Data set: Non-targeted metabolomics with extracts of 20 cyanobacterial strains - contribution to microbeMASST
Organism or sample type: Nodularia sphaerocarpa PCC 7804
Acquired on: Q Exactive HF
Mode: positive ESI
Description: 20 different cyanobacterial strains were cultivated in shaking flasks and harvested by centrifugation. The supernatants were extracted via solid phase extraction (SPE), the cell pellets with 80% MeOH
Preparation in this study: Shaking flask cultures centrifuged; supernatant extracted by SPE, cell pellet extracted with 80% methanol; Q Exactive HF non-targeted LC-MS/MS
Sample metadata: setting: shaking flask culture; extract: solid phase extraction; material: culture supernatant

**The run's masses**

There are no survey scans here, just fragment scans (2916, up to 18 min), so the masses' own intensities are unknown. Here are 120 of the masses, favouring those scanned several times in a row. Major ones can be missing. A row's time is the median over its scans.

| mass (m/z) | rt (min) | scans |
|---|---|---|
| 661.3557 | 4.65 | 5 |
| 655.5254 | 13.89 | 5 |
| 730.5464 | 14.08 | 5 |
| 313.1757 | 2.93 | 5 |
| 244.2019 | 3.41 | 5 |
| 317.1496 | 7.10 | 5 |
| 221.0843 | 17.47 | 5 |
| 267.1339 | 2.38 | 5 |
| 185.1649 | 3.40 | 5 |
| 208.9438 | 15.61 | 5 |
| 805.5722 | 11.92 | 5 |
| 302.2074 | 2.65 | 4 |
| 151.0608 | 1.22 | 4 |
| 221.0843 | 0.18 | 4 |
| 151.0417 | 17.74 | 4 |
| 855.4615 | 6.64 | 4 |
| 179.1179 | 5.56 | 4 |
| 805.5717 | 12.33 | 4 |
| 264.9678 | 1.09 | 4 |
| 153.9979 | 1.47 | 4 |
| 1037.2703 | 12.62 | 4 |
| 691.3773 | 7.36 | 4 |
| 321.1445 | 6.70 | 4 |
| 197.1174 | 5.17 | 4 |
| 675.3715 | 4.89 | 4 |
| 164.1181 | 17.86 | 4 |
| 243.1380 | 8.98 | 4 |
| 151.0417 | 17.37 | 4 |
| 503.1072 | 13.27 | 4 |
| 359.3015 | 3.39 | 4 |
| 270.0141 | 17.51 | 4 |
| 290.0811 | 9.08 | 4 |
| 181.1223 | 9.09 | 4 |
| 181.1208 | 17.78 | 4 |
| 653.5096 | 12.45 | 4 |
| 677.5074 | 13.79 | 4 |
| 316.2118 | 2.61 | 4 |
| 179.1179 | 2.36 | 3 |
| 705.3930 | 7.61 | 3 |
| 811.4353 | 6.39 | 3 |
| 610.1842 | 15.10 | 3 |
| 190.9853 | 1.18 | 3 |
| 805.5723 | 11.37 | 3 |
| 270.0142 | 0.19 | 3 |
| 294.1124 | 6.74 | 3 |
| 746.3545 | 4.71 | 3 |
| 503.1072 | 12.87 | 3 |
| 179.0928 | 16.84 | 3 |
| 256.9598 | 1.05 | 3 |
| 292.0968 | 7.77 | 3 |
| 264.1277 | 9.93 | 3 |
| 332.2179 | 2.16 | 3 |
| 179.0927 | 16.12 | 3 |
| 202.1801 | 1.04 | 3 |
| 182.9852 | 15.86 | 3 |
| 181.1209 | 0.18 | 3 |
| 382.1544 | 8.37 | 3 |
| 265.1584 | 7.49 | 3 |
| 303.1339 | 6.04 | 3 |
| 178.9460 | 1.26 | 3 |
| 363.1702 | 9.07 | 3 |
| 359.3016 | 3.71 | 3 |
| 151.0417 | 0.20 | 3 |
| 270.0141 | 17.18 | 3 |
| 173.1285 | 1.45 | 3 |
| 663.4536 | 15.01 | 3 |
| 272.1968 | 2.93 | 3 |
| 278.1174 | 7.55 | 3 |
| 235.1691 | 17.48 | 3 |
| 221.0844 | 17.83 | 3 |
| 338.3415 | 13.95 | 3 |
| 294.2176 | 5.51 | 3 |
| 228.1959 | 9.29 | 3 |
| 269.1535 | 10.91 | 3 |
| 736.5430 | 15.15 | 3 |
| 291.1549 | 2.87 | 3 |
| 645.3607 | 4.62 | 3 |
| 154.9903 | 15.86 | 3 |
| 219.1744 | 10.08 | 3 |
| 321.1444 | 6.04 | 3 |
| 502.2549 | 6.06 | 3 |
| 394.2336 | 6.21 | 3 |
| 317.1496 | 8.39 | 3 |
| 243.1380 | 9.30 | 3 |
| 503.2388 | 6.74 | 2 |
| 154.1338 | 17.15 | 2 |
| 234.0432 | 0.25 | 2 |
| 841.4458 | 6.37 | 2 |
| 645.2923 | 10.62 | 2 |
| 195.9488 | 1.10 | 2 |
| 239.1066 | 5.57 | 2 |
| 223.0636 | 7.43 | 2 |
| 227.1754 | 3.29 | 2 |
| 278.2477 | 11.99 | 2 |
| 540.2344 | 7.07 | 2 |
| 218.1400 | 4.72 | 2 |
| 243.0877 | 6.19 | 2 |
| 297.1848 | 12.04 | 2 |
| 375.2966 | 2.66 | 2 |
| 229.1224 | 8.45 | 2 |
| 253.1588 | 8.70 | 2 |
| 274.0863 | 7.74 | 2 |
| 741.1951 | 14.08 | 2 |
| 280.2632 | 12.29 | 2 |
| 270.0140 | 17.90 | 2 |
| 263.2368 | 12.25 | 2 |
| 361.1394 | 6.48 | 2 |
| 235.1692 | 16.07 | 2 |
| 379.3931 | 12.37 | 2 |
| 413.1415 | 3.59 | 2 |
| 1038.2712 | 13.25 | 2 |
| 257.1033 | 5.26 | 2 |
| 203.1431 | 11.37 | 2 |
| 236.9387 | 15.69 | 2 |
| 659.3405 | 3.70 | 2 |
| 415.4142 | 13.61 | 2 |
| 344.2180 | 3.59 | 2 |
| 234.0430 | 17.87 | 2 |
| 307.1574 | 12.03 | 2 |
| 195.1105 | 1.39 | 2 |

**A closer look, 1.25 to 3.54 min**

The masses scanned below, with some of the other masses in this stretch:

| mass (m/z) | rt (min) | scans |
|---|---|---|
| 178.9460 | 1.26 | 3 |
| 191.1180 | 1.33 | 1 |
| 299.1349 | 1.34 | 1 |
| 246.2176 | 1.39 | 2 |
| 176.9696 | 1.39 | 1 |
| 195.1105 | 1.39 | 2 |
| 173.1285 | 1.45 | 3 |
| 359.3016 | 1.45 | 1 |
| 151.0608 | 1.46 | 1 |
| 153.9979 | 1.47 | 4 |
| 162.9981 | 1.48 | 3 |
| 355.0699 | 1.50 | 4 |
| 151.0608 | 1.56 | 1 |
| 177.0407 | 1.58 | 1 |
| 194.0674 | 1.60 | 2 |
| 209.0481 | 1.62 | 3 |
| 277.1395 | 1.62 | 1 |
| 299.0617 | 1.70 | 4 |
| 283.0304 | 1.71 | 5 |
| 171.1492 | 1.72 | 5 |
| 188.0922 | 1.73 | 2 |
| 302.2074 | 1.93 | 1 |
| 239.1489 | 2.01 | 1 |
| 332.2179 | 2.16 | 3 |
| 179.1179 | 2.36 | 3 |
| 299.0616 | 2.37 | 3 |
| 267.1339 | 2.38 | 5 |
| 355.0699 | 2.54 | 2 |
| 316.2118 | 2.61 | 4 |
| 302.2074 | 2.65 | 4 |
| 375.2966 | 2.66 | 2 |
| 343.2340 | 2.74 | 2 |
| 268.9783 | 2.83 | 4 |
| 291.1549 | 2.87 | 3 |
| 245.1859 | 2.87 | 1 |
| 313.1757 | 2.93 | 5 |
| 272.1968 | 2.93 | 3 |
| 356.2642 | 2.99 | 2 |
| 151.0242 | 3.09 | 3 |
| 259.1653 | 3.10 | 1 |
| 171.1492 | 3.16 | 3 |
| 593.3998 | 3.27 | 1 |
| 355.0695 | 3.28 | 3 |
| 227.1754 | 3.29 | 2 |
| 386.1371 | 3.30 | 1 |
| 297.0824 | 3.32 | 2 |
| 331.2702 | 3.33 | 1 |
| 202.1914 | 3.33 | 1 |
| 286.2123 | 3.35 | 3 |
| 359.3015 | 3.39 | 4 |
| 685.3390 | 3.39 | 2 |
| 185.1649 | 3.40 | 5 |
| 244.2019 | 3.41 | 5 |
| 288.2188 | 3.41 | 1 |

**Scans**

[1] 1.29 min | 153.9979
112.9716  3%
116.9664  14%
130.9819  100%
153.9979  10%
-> Likely inorganic or metal-containing ion. Confidence 0.80.

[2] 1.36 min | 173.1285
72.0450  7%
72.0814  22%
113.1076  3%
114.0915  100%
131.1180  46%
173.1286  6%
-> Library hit: N-(4-acetamidobutyl)acetamide; C8H16N2O2; [M+H]+; CC(=O)NCCCCNC(C)=O. Class: Organic acids and derivatives / Carboxylic acids and derivatives.
Assigned peaks: m/z 72.0450 C3H6NO+ | m/z 72.0814 C4H10N+ | m/z 113.1076 C6H13N2+ (C2H4O2 lost) | m/z 114.0915 C6H12NO+ (*CCCCNC(C)=O) | m/z 131.1180 C6H15N2O+ (C2H2O lost) | m/z 173.1286 precursor

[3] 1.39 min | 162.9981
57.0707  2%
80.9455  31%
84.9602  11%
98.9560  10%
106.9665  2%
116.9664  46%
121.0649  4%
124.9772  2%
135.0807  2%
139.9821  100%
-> Likely inorganic or metal-containing ion. Confidence 0.80.

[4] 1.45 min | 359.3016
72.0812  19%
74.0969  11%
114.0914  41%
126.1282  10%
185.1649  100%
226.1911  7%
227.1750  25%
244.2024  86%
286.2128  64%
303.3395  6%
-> Tentative formulas, best first: C18H39N4O3+, score 0.63. The first would be C18H38N4O3 as [M+H]+. If C18H39N4O3+: assigned product ions: 286.2128 C14H28N3O3+, 244.2024 C12H26N3O2+, 227.1750 C12H23N2O2+, 226.1911 C12H24N3O+, 185.1649 C10H21N2O+, 126.1282 C8H16N+, 114.0914 C6H12NO+, 74.0969 C4H12N+, 72.0812 C4H10N+. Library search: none.

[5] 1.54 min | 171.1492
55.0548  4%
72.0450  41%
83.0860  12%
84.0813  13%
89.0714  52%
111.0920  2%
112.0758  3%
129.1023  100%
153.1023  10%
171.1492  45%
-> C9H19N2O+; most likely C9H18N2O as [M+H]+. No structure assigned. Confidence 0.90.
Assigned peaks: m/z 55.0548 C4H7+ | m/z 72.0450 C3H6NO+ (C6H13N lost) | m/z 83.0860 C6H11+ (C3H8N2O lost) | m/z 84.0813 C5H10N+ (C4H9NO lost) | m/z 89.0714 C3H9N2O+ (C6H10 lost) | m/z 129.1023 C6H13N2O+ (C3H6 lost) | m/z 171.1492 precursor

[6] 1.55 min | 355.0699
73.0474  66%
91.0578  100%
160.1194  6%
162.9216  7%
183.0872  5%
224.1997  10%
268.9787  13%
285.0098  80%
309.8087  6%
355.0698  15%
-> Likely siloxane background ion. Confidence 0.95.

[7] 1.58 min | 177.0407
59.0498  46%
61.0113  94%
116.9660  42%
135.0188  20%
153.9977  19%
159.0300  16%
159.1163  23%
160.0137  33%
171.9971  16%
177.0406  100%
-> Tentative composition C7H5N4O2+. This ion alone may not settle the call.

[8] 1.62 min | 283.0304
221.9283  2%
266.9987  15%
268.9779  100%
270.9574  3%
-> Likely inorganic or metal-containing ion. Confidence 0.80.

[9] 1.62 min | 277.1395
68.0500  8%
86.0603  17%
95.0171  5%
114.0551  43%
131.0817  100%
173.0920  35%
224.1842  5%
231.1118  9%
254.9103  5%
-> Neutral losses: C6H10O4 to 131.0817. Tentative formulas, best first: C11H21N2O6+, score 0.87. The first would be C11H20N2O6 as [M+H]+. If C11H21N2O6+: peaks explained: 173.0920 C7H13N2O3+, 131.0817 C5H11N2O2+, 114.0551 C5H8NO2+, 86.0603 C4H8NO+, 68.0500 C4H6N+. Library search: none.

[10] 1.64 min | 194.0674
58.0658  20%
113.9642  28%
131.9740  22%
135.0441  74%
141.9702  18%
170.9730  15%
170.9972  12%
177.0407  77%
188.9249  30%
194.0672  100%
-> [M+H]+ of C7H7N5O2; best candidate, uncertain: 6-(hydroxymethyl)-2-imino-1H-pteridin-4-ol, N=c1nc(O)c2nc(CO)cnc2[nH]1.

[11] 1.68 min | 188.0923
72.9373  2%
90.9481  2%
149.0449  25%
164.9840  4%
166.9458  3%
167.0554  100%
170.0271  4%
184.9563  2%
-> Likely siloxane background ion. Confidence 0.95.

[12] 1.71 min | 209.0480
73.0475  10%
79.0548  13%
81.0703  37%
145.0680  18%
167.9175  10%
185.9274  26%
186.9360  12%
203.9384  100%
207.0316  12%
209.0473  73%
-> Likely inorganic or metal-containing ion. A better scan would help confirm this. Confidence 0.78.

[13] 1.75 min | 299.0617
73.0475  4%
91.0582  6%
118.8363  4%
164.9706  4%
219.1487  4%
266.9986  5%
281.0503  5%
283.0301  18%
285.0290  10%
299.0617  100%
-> Likely metal adduct ion. Confidence 0.52.

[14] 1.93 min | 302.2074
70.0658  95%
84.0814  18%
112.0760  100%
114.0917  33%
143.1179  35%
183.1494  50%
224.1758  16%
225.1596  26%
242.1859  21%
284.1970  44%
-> C14H28N3O4+; most likely C14H27N3O4 as [M+H]+. No structure assigned. Confidence 0.94. Class: Carboxylic acids and derivatives.
Assigned peaks: m/z 70.0658 C4H8N+ | m/z 84.0814 C5H10N+ | m/z 112.0760 C6H10NO+ | m/z 114.0917 C6H12NO+ | m/z 143.1179 C7H15N2O+ | m/z 183.1494 C10H19N2O+ | m/z 224.1758 C12H22N3O+ (C2H6O3 lost) | m/z 225.1596 C12H21N2O2+ (C2H7NO2 lost) | m/z 242.1859 C12H24N3O2+ (C2H4O2 lost) | m/z 284.1970 C14H26N3O3+ (H2O lost)

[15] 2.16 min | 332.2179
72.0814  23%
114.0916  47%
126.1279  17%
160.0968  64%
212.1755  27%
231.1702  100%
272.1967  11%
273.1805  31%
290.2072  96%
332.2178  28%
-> C15H30N3O5+; most likely C15H29N3O5 as [M+H]+. No structure assigned. Confidence 0.95.
Assigned peaks: m/z 72.0814 C4H10N+ | m/z 114.0916 C6H12NO+ | m/z 126.1279 C8H16N+ | m/z 160.0968 C7H14NO3+ | m/z 212.1755 C11H22N3O+ | m/z 231.1702 C11H23N2O3+ | m/z 272.1967 C13H26N3O3+ (C2H4O2 lost) | m/z 290.2072 C13H28N3O4+ (C2H2O lost) | m/z 332.2178 precursor

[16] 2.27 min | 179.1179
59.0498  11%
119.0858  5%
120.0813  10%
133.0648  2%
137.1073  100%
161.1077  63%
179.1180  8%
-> The ion is C10H15N2O+. Confidence 1.00. Class: Benzene and substituted derivatives.
Assigned peaks: m/z 59.0498 C3H7O+ | m/z 119.0858 C9H11+ (CH4N2O lost) | m/z 120.0813 C8H10N+ (C2H5NO lost) | m/z 137.1073 C8H13N2+ (C2H2O lost) | m/z 161.1077 C10H13N2+ (H2O lost) | m/z 179.1180 precursor

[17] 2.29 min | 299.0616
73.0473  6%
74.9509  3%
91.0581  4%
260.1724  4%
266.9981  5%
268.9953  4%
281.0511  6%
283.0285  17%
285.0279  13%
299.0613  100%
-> Likely metal adduct ion. Confidence 0.52.

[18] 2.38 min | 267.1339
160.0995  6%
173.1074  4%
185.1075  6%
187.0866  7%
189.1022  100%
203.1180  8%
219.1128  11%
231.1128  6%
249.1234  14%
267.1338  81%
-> C13H19N2O4+; most likely C13H18N2O4 as [M+H]+. No structure assigned. Confidence 0.93. Class: Benzimidazoles.
Ranked candidates for C13H18N2O4 [M+H]+: Cc1cc2nc(C(O)C(O)C(O)CO)[nH]c2cc1C (in silico): 0.20 | something else: 0.80
Assigned peaks: m/z 173.1074 C11H13N2+ (C2H6O4 lost) | m/z 185.1075 C12H13N2+ | m/z 187.0866 C11H11N2O+ | m/z 189.1022 C11H13N2O+ (C2H6O3 lost) | m/z 203.1180 C12H15N2O+ (CH2O2 + H2O lost) | m/z 219.1128 C12H15N2O2+ (CH4O2 lost) | m/z 231.1128 C13H15N2O2+ (2 H2O lost) | m/z 249.1234 C13H17N2O3+ (H2O lost) | m/z 267.1338 precursor

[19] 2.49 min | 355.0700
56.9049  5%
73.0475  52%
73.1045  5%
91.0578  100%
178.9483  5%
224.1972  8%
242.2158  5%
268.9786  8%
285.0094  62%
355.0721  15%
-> Likely siloxane background ion. Confidence 0.95.

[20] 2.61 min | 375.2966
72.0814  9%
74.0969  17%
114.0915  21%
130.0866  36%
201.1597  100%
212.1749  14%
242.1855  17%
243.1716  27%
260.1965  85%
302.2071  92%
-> By mass alone: 130.0866 C6H12NO2+, 114.0915 C6H12NO+, 74.0969 C4H12N+, 72.0814 C4H10N+. No confident formula. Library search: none.

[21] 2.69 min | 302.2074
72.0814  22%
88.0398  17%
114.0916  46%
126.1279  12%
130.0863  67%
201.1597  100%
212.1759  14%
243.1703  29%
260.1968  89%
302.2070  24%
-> C14H28N3O4+; most likely C14H27N3O4 as [M+H]+. No structure assigned. Confidence 0.99. Class: Carboxylic acids and derivatives.
Assigned peaks: m/z 72.0814 C4H10N+ | m/z 88.0398 C3H6NO2+ | m/z 114.0916 C6H12NO+ | m/z 126.1279 C8H16N+ | m/z 130.0863 C6H12NO2+ | m/z 201.1597 C10H21N2O2+ | m/z 212.1759 C11H22N3O+ (C3H6O3 lost) | m/z 243.1703 C12H23N2O3+ (C2H5NO lost) | m/z 260.1968 C12H26N3O3+ (C2H2O lost) | m/z 302.2070 precursor

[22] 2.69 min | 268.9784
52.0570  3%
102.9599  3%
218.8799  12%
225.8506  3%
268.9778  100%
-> Likely inorganic or metal-containing ion. Confidence 0.65.

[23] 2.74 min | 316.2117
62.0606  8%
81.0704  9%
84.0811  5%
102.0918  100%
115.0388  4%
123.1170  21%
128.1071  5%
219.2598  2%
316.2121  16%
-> C16H30NO5+; most likely C16H29NO5 as [M+H]+. No structure assigned. Confidence 0.90. Class: Fatty Acyls.
Ranked candidates for C16H29NO5 [M+H]+: COC(=O)CCC(=O)OCCN1C(C)(C)CC(O)CC1(C)C: 0.11 | CC1(C)CC(OC(=O)CCCC(=O)O)CC(C)(C)N1CCO (in silico): 0.03 | COC(=O)CCC(=O)OC1CC(C)(C)N(CCO)C(C)(C)C1 (in silico): 0.03 | something else: 0.83
Assigned peaks: m/z 62.0606 C2H8NO+ | m/z 81.0704 C6H9+ | m/z 84.0811 C5H10N+ | m/z 102.0918 C5H12NO+ | m/z 115.0388 C5H7O3+ | m/z 123.1170 C9H15+ | m/z 128.1071 C7H14NO+ | m/z 316.2121 precursor

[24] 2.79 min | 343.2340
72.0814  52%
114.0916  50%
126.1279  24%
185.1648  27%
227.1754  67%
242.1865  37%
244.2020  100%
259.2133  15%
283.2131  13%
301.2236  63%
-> C16H31N4O4+; most likely C16H30N4O4 as [M+H]+. No structure assigned. Confidence 1.00. Class: Carboxylic acids and derivatives.
Ranked candidates for C16H30N4O4 [M+H]+: CC(=O)NCCCCN(CCCCNC(=O)CNC(C)=O)C(C)=O (in silico): 0.18 | something else: 0.82
Assigned peaks: m/z 72.0814 C4H10N+ | m/z 114.0916 C6H12NO+ | m/z 126.1279 C8H16N+ | m/z 185.1648 C10H21N2O+ | m/z 227.1754 C12H23N2O2+ | m/z 242.1865 C12H24N3O2+ | m/z 244.2020 C12H26N3O2+ (C4H5NO2 lost) | m/z 259.2133 C12H27N4O2+ (C4H4O2 lost) | m/z 283.2131 C14H27N4O2+ (C2H4O2 lost) | m/z 301.2236 C14H29N4O3+ (C2H2O lost)

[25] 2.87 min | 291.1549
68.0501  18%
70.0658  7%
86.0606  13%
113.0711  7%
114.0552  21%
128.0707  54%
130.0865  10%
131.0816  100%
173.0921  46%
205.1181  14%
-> The ion is C12H23N2O6+. Confidence 0.97. Class: Carboxylic acids and derivatives.
Assigned peaks: m/z 68.0501 C4H6N+ | m/z 70.0658 C4H8N+ | m/z 86.0606 C4H8NO+ | m/z 113.0711 C5H9N2O+ | m/z 114.0552 C5H8NO2+ | m/z 128.0707 C6H10NO2+ | m/z 130.0865 C6H12NO2+ | m/z 131.0816 C5H11N2O2+ | m/z 173.0921 C7H13N2O3+ | m/z 205.1181 C8H17N2O4+ (C4H6O2 lost)

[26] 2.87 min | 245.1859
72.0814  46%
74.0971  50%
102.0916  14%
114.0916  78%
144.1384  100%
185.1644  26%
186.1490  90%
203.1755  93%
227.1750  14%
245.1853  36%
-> C12H25N2O3+; most likely C12H24N2O3 as [M+H]+. No structure assigned. Confidence 0.97. Class: Carboxylic acids and derivatives.
Assigned peaks: m/z 72.0814 C4H10N+ | m/z 74.0971 C4H12N+ | m/z 102.0916 C5H12NO+ | m/z 114.0916 C6H12NO+ | m/z 144.1384 C8H18NO+ | m/z 185.1644 C10H21N2O+ (C2H4O2 lost) | m/z 186.1490 C10H20NO2+ (C2H5NO lost) | m/z 203.1755 C10H23N2O2+ (C2H2O lost) | m/z 227.1750 C12H23N2O2+ (H2O lost) | m/z 245.1853 precursor

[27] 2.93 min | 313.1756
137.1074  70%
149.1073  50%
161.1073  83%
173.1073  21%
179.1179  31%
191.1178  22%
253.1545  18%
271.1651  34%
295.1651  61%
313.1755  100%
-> C15H25N2O5+; most likely C15H24N2O5 as [M+H]+. No structure assigned. Confidence 0.99. Class: Benzene and substituted derivatives.
Ranked candidates for C15H24N2O5 [M+H]+: CC(=O)Nc1cc(C)c(C)cc1NCC(O)C(O)C(O)CO (in silico): 0.21 | something else: 0.79
Assigned peaks: m/z 137.1074 C8H13N2+ | m/z 149.1073 C9H13N2+ | m/z 161.1073 C10H13N2+ | m/z 179.1179 C10H15N2O+ | m/z 191.1178 C11H15N2O+ | m/z 253.1545 C13H21N2O3+ (C2H4O2 lost) | m/z 271.1651 C13H23N2O4+ (C2H2O lost) | m/z 295.1651 C15H23N2O4+ (H2O lost) | m/z 313.1755 precursor

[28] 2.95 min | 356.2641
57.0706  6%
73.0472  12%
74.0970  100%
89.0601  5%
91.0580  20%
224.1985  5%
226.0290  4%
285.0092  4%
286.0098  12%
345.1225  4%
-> By mass alone: 89.0601 C4H9O2+, 74.0970 C4H12N+. No confident formula. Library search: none.

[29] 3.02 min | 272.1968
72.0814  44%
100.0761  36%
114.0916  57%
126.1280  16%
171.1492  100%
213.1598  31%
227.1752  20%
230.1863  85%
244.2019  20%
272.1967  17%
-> C13H26N3O3+; most likely C13H25N3O3 as [M+H]+. No structure assigned. Confidence 0.95. Class: Carboxylic acids and derivatives.
Ranked candidates for C13H25N3O3 [M+H]+: CC(=O)NCCCCN(C=O)CCCCNC(C)=O (in silico): 0.14 | CC(=O)NCCCCN(CCCCNC=O)C(C)=O (in silico): 0.04 | something else: 0.82
Assigned peaks: m/z 72.0814 C4H10N+ | m/z 100.0761 C5H10NO+ | m/z 114.0916 C6H12NO+ | m/z 126.1280 C8H16N+ | m/z 171.1492 C9H19N2O+ | m/z 213.1598 C11H21N2O2+ (C2H5NO lost) | m/z 227.1752 C12H23N2O2+ (CH3NO lost) | m/z 230.1863 C11H24N3O2+ (C2H2O lost) | m/z 244.2019 C12H26N3O2+ (CO lost) | m/z 272.1967 precursor

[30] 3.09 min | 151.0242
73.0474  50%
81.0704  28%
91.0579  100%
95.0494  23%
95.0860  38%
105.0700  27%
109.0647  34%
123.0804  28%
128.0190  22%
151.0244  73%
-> No confident formula. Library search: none.

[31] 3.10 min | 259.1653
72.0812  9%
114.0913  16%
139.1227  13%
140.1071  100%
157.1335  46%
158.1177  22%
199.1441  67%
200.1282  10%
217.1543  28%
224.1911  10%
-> C12H23N2O4+; most likely C12H22N2O4 as [M+H]+. No structure assigned. Confidence 0.94. Class: Carboxylic acids and derivatives.
Ranked candidates for C12H22N2O4 [M+H]+: CC(=O)NCCCCNC(=O)CC(C)OC(C)=O (in silico): 0.10 | CC(=O)NCCCCNC(=O)CCCOC(C)=O (in silico): 0.09 | something else: 0.81
Assigned peaks: m/z 72.0812 C4H10N+ | m/z 114.0913 C6H12NO+ | m/z 139.1227 C8H15N2+ | m/z 140.1071 C8H14NO+ | m/z 157.1335 C8H17N2O+ | m/z 158.1177 C8H16NO2+ | m/z 199.1441 C10H19N2O2+ (C2H4O2 lost) | m/z 200.1282 C10H18NO3+ (C2H5NO lost) | m/z 217.1543 C10H21N2O3+ (C2H2O lost)

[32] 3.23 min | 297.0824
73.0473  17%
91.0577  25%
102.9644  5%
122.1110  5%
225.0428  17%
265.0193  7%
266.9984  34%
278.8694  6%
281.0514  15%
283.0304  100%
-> Probably not a sample metabolite as such: iron adduct ion, FeC10H25O4S+. Confidence 0.68.

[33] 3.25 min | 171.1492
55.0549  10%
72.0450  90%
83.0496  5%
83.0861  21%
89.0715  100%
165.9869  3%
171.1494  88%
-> C9H19N2O+; most likely C9H18N2O as [M+H]+. No structure assigned. Confidence 0.90.
Ranked candidates for C9H18N2O [M+H]+: 3-Cyclohexyl-1,1-dimethylurea, CN(C)C(=O)NC1CCCCC1: 0.28 | something else: 0.72
Assigned peaks: m/z 55.0549 C4H7+ | m/z 72.0450 C3H6NO+ (C6H13N lost) | m/z 83.0496 C5H7O+ (C4H12N2 lost) | m/z 83.0861 C6H11+ (C3H8N2O lost) | m/z 89.0715 C3H9N2O+ (C6H10 lost) | m/z 171.1494 precursor

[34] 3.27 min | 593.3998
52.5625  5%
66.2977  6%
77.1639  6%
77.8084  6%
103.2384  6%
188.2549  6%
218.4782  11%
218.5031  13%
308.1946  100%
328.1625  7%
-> C28H54N6NaO6+; most likely C14H27N3O3 as [2M+Na]+. No structure assigned. Confidence 0.92. Class: Carboxylic acids and derivatives. This ion alone may not settle the call.
Assigned peaks: m/z 308.1946 C14H27N3NaO3+ | m/z 328.1625 C13H22N5O5+

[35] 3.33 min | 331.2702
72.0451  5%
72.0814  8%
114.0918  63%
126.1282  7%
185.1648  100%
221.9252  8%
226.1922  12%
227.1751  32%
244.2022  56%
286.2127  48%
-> Neutral losses: C2H7N to 286.2127. Tentative formulas, best first: C16H35N4O3+, score 0.75. The first would be C16H34N4O3 as [M+H]+. If C16H35N4O3+: fragments: 286.2127 C14H28N3O3+, 244.2022 C12H26N3O2+, 227.1751 C12H23N2O2+, 226.1922 C12H24N3O+, 185.1648 C10H21N2O+, 126.1282 C8H16N+, 114.0918 C6H12NO+, 72.0814 C4H10N+, 72.0451 C3H6NO+. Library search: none.

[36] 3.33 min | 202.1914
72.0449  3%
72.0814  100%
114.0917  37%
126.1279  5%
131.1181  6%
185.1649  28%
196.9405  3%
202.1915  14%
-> Tentatively N-[4-(4-aminobutylamino)butyl]acetamide, CC(=O)NCCCCNCCCCN or a related isomer (C10H23N3O, [M+H]+). Confidence 0.52. Class: Carboximidic acids and derivatives.
Ranked candidates for C10H23N3O [M+H]+: N-[4-(4-aminobutylamino)butyl]acetamide, CC(=O)NCCCCNCCCCN: 0.43 | something else: 0.57
Assigned peaks: m/z 72.0814 C4H10N+ | m/z 114.0917 C6H12NO+ (C4H12N2 lost) | m/z 126.1279 C8H16N+ (C2H8N2O lost) | m/z 131.1181 C6H15N2O+ (C4H9N lost) | m/z 185.1649 C10H21N2O+ (NH3 lost) | m/z 202.1915 precursor

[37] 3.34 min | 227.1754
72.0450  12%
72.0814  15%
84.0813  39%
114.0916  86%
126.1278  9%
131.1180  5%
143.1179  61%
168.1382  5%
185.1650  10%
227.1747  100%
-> The ion is C12H23N2O2+. Confidence 0.93. Class: Carboxylic acids and derivatives.
Assigned peaks: m/z 72.0450 C3H6NO+ | m/z 72.0814 C4H10N+ | m/z 84.0813 C5H10N+ | m/z 114.0916 C6H12NO+ | m/z 126.1278 C8H16N+ | m/z 131.1180 C6H15N2O+ (C6H8O lost) | m/z 143.1179 C7H15N2O+ (C5H8O lost) | m/z 168.1382 C10H18NO+ (C2H5NO lost) | m/z 185.1650 C10H21N2O+ (C2H2O lost) | m/z 227.1747 precursor

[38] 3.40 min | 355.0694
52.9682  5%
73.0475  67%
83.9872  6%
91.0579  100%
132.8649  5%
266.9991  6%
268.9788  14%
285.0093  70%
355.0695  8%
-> Likely siloxane background ion. Confidence 0.95.

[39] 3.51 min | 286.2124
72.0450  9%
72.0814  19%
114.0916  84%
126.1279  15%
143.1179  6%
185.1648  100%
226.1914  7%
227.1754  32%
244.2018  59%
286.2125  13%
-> C14H28N3O3+; most likely C14H27N3O3 as [M+H]+. No structure assigned. Confidence 0.99. Class: Carboxylic acids and derivatives.
Ranked candidates for C14H27N3O3 [M+H]+: CC(=O)NCCCCN(CCCCNC(C)=O)C(C)=O (in silico): 0.11 | 6-acetamido-N-(4-acetamidobutyl)hexanamide, CC(=O)NCCCCCC(=O)NCCCCNC(C)=O: 0.06 | CC(=O)NCCCCNCCCCN(C(C)=O)C(C)=O (in silico): 0.05 | something else: 0.78
Assigned peaks: m/z 72.0450 C3H6NO+ | m/z 72.0814 C4H10N+ | m/z 114.0916 C6H12NO+ | m/z 126.1279 C8H16N+ | m/z 143.1179 C7H15N2O+ | m/z 185.1648 C10H21N2O+ | m/z 226.1914 C12H24N3O+ (C2H4O2 lost) | m/z 227.1754 C12H23N2O2+ (C2H5NO lost) | m/z 244.2018 C12H26N3O2+ (C2H2O lost) | m/z 286.2125 precursor

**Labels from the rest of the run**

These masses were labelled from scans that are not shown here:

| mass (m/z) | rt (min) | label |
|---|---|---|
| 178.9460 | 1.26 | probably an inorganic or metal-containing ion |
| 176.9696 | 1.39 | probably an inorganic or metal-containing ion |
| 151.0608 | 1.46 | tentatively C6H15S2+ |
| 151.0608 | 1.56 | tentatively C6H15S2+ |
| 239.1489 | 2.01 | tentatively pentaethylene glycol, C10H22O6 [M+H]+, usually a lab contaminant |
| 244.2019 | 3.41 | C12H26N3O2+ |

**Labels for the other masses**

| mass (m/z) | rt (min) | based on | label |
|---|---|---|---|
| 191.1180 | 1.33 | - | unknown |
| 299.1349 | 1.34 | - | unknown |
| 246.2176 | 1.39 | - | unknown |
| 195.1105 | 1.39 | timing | probably [M+Na]+ of the molecule that gives 173.1285 (putatively N-(4-acetamidobutyl)acetamide) |
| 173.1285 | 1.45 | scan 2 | putatively N-(4-acetamidobutyl)acetamide, C8H16N2O2 [M+H]+ |
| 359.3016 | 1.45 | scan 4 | unknown |
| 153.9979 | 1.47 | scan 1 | probably an inorganic or metal-containing ion |
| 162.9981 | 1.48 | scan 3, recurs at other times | probably an inorganic or metal-containing ion (perhaps background, or a peak's tail) |
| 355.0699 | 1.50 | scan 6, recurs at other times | probably a siloxane background ion (perhaps background, or a peak's tail) |
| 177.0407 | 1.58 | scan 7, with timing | probably [M+H-NH3]+ of the molecule that gives 194.0674 (tentatively 6-(hydroxymethyl)-2-imino-1H-pteridin-4-ol) |
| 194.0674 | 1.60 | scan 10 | tentatively 6-(hydroxymethyl)-2-imino-1H-pteridin-4-ol, C7H7N5O2 [M+H]+ |
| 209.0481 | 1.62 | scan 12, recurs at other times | probably an inorganic or metal-containing ion (perhaps background, or a peak's tail) |
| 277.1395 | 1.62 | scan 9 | unknown |
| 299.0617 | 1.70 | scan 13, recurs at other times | probably a metal adduct ion (perhaps background, or a peak's tail) |
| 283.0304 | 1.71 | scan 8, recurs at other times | probably an inorganic or metal-containing ion (perhaps background, or a peak's tail) |
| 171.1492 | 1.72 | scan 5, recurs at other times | probably C9H18N2O [M+H]+ (perhaps background, or a peak's tail) |
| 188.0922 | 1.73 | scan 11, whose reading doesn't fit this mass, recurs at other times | unknown (perhaps background, or a peak's tail) |
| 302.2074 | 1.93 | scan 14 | probably C14H27N3O4 [M+H]+ |
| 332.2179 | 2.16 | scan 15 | probably C15H29N3O5 [M+H]+ |
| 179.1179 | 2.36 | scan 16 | C10H15N2O+ |
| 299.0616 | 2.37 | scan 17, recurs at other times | probably a metal adduct ion (perhaps background, or a peak's tail) |
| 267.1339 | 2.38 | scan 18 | probably C13H18N2O4 [M+H]+ |
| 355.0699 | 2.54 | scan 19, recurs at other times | probably a siloxane background ion (perhaps background, or a peak's tail) |
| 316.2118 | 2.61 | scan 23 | probably C16H29NO5 [M+H]+ |
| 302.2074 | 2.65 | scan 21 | probably C14H27N3O4 [M+H]+ |
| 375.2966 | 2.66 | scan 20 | unknown |
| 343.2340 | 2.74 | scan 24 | probably C16H30N4O4 [M+H]+ |
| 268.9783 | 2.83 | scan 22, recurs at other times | probably an inorganic or metal-containing ion (perhaps background, or a peak's tail) |
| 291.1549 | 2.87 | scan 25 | C12H23N2O6+ |
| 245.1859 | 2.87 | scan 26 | probably C12H24N2O3 [M+H]+ |
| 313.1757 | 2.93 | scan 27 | probably C15H24N2O5 [M+H]+ |
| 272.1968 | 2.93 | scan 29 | probably C13H25N3O3 [M+H]+ |
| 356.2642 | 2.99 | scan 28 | unknown |
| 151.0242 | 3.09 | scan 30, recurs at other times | unknown (perhaps background, or a peak's tail) |
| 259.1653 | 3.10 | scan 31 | probably C12H22N2O4 [M+H]+ |
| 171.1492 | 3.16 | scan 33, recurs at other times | probably C9H18N2O [M+H]+ (perhaps background, or a peak's tail) |
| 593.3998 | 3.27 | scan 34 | probably C14H27N3O3 [2M+Na]+ |
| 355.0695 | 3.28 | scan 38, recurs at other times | probably a siloxane background ion (perhaps background, or a peak's tail) |
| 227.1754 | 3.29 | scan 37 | C12H23N2O2+ |
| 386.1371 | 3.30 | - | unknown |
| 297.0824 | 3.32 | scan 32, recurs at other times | probably an iron adduct ion (perhaps background, or a peak's tail) |
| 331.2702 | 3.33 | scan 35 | unknown |
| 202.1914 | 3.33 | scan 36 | tentatively N-[4-(4-aminobutylamino)butyl]acetamide or an isomer, C10H23N3O [M+H]+ |
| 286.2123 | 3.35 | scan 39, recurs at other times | probably C14H27N3O3 [M+H]+ (perhaps background, or a peak's tail) |
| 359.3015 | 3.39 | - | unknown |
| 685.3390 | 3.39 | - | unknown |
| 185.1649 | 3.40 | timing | probably [M+H-NH3]+ of the molecule that gives 202.1914 (tentatively N-[4-(4-aminobutylamino)butyl]acetamide or an isomer) |
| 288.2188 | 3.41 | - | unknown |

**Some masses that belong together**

- At 1.45 min, 2 masses probably come from one molecule, putatively N-(4-acetamidobutyl)acetamide (C8H16N2O2): 173.1285 [M+H]+ and 195.1105 [M+Na]+.
- At 1.60 min, 2 masses probably come from one molecule, tentatively 6-(hydroxymethyl)-2-imino-1H-pteridin-4-ol (C7H7N5O2): 194.0674 [M+H]+ and 177.0407 [M+H-NH3]+.
- At 3.33 min, 2 masses probably come from one molecule, tentatively N-[4-(4-aminobutylamino)butyl]acetamide or an isomer (C10H23N3O): 202.1914 [M+H]+ and 185.1649 [M+H-NH3]+.